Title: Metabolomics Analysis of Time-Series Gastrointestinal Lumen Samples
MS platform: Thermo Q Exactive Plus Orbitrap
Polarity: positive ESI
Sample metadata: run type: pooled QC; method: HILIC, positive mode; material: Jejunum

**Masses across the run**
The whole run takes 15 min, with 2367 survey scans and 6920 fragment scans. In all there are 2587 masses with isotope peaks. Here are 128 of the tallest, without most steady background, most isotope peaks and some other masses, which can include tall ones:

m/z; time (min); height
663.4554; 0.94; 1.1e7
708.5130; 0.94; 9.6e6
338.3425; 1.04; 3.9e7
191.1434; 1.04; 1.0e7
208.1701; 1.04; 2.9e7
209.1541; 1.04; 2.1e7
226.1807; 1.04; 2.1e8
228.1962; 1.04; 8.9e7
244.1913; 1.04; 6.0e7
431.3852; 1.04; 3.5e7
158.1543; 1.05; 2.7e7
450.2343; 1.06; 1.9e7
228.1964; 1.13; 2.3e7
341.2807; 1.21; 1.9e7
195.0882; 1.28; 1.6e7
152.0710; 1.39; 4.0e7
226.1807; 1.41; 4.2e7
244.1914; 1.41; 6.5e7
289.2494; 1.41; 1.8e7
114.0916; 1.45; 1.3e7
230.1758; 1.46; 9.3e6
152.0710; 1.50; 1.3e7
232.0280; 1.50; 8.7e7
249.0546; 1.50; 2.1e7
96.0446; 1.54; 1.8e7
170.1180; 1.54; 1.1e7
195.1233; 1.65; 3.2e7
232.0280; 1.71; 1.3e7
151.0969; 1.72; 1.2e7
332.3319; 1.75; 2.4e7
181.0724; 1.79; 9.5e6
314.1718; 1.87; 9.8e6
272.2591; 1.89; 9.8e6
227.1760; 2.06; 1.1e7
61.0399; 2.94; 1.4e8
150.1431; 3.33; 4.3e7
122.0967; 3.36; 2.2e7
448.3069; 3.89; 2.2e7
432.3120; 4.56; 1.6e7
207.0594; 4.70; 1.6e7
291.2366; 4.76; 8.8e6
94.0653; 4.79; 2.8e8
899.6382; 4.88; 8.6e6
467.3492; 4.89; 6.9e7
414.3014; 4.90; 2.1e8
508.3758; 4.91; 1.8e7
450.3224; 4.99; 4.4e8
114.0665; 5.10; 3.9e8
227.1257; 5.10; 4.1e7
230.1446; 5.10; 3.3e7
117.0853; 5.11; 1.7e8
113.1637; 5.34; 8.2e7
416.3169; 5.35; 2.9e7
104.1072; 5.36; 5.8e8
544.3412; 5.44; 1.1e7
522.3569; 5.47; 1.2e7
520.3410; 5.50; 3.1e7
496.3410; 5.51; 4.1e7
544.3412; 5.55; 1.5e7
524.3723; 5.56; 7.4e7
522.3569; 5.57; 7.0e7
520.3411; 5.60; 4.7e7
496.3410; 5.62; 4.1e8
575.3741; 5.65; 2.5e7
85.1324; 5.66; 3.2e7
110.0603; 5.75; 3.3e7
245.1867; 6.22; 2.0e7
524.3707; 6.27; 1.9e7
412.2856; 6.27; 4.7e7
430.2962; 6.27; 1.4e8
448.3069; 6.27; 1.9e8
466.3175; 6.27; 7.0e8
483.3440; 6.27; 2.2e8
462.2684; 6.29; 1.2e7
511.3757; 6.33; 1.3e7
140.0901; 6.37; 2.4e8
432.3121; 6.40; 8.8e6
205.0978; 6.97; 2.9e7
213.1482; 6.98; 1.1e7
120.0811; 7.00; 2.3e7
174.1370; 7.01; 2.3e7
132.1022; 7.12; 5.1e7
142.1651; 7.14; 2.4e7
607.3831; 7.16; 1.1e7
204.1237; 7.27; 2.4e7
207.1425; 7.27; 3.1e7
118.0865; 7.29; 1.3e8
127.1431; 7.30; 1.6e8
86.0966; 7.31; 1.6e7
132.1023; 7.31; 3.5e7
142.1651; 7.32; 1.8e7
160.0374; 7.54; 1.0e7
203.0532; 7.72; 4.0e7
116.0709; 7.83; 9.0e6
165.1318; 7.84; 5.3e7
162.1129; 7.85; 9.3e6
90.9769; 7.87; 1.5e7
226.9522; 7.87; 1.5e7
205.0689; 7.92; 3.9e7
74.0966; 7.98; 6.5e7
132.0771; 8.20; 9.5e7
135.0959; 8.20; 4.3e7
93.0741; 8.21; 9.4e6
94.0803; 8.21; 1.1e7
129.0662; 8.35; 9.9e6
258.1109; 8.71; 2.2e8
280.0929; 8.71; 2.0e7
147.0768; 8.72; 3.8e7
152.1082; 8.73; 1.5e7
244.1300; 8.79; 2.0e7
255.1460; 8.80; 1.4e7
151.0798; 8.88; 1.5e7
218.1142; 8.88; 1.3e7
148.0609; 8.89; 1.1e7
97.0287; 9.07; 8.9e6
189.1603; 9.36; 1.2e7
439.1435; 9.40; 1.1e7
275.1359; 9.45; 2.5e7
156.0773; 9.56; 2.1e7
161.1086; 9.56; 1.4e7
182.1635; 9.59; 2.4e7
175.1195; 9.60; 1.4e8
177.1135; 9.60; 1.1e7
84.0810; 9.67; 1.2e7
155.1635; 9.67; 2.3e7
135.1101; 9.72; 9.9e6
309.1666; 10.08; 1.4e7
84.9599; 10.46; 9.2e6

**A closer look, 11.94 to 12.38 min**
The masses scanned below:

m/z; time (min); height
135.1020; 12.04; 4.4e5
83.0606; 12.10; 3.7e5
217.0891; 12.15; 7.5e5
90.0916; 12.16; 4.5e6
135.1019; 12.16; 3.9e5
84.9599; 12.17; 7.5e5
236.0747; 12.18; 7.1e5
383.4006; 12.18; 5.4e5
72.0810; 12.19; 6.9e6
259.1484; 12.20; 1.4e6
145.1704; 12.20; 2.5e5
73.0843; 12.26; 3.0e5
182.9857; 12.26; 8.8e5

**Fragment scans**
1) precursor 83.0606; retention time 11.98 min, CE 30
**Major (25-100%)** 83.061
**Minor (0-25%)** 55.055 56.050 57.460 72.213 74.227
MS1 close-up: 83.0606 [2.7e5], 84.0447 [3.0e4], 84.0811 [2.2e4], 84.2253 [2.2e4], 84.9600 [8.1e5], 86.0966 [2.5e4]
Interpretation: C4H7N2+; most likely C4H6N2 as [M+H]+. No structure assigned.

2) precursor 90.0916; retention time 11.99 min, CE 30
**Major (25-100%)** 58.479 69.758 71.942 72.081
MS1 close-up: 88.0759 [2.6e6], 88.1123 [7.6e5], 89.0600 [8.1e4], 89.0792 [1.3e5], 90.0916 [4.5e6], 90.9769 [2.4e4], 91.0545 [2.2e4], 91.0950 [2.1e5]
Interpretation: C4H12NO+; most likely C4H11NO as [M+H]+. No structure assigned. Some main peaks are unassigned, so the spectrum may be mixed.

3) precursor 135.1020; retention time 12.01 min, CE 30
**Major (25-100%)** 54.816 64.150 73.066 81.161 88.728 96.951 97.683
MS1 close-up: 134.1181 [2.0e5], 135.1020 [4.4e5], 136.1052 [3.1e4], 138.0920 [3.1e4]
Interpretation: Composition C6H15O3+; not identified further. A better scan would help confirm this. Some main peaks are unassigned, so the spectrum may be mixed.

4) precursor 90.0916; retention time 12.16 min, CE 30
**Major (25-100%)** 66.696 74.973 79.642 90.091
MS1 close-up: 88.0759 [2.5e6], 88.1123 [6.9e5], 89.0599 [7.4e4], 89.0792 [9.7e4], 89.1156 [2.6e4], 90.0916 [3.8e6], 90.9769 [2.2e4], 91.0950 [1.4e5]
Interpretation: Composition C4H12NO+; not identified further. A better scan would help confirm this. Some main peaks are unassigned, so the spectrum may be mixed.

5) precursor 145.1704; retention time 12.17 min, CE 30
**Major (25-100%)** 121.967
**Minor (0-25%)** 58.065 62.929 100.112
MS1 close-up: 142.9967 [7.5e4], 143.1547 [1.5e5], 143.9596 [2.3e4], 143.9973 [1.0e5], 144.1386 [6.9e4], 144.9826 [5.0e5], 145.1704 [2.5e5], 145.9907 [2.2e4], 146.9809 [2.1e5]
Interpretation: Tentative composition C8H21N2+. Some main peaks are unassigned, so the spectrum may be mixed. The spectrum may be mixed.

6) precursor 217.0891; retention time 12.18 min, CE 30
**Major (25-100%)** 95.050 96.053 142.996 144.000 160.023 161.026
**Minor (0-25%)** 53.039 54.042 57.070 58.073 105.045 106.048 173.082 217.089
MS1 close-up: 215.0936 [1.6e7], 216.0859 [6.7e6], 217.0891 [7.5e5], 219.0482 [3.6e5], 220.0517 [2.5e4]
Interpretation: Likely magnesium adduct ion: MgC4H16N3O4Na+.

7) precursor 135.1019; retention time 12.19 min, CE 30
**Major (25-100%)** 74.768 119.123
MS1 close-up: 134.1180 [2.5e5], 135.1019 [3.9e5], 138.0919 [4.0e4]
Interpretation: Composition C6H15O3+; not identified further. A better scan would help confirm this. Some main peaks are unassigned, so the spectrum may be mixed.

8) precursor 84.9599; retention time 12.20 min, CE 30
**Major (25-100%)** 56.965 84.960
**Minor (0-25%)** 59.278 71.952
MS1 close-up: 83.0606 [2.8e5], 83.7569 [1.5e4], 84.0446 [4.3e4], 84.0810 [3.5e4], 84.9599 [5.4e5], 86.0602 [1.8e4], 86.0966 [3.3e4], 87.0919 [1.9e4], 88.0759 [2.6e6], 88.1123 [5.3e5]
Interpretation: Reads as inorganic or metal-containing ion. A better scan would help confirm this.

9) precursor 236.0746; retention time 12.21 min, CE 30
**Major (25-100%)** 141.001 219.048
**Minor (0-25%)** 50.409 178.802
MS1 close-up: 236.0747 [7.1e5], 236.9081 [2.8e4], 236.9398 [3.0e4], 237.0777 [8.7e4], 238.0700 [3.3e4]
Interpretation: Composition C12H14NO2S+; not identified further.
Peak formulas, by exact mass: m/z 219.048 C12H11O2S+ loss of NH3; m/z 141.001 C6H5O2S+ loss of C6H9N

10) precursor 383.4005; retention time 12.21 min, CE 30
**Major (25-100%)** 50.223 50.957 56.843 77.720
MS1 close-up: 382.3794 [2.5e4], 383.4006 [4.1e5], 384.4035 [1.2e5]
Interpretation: Tentative composition C24H51N2O+. A better scan would help confirm this. Some main peaks are unassigned, so the spectrum may be mixed.

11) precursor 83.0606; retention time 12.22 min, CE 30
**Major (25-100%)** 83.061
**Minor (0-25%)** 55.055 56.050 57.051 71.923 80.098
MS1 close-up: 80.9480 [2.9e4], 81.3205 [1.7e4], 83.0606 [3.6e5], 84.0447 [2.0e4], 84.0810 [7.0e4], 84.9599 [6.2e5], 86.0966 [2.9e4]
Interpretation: C4H7N2+; most likely C4H6N2 as [M+H]+. No structure assigned.

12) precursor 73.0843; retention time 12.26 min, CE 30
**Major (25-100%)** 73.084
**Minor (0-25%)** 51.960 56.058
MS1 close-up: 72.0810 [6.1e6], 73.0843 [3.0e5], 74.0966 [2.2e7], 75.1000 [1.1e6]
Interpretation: Composition C4H10N+; not identified further. The selected precursor is its M+1 isotope peak.

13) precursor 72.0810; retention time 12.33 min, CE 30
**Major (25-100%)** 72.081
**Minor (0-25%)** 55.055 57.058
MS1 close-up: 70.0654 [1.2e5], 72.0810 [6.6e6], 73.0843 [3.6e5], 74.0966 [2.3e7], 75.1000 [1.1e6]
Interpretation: Composition C4H10N+; not identified further.
Peak formulas, by exact mass: m/z 72.081 precursor; m/z 55.055 C4H7+ loss of NH3

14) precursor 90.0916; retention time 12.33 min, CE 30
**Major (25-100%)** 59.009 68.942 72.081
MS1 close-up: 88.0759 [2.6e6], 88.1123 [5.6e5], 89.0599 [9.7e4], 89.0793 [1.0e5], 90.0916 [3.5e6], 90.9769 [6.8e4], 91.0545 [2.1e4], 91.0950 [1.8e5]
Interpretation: C4H12NO+; most likely C4H11NO as [M+H]+. No structure assigned.

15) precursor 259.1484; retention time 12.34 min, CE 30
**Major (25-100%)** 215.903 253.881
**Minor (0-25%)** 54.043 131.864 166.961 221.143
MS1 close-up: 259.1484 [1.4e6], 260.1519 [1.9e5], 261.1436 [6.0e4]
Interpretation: Reads as inorganic or metal-containing ion. A better scan would help confirm this.

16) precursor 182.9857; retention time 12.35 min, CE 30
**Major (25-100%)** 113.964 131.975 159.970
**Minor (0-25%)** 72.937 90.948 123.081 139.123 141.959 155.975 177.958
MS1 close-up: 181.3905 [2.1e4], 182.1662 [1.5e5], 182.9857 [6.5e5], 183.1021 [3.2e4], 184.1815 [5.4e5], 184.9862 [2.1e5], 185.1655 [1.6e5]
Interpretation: Reads as inorganic or metal-containing ion.

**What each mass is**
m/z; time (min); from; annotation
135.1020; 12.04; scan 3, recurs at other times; probably C6H15O3+ (the spectrum may be mixed) (perhaps background, or a peak's tail)
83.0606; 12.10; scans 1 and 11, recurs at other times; probably C4H6N2 [M+H]+ (perhaps background, or a peak's tail)
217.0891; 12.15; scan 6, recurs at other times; probably a magnesium adduct ion (perhaps background, or a peak's tail)
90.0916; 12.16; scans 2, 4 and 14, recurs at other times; probably C4H11NO [M+H]+ (the spectrum may be mixed) (perhaps background, or a peak's tail)
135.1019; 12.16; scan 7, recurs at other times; probably C6H15O3+ (the spectrum may be mixed) (perhaps background, or a peak's tail)
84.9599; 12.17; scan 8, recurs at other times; probably an inorganic or metal-containing ion (perhaps background, or a peak's tail)
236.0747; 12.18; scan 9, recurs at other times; C12H14NO2S+ (perhaps background, or a peak's tail)
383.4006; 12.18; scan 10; tentatively C24H51N2O+ (the spectrum may be mixed)
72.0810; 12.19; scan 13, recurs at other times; C4H10N+ (perhaps background, or a peak's tail)
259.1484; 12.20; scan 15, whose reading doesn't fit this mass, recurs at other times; unassigned (perhaps background, or a peak's tail)
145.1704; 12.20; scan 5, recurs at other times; tentatively C8H21N2+ (the spectrum may be mixed) (perhaps background, or a peak's tail)
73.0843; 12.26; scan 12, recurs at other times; perhaps an isotope peak of C4H10N+ (perhaps background, or a peak's tail)
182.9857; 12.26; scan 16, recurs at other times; probably an inorganic or metal-containing ion (perhaps background, or a peak's tail)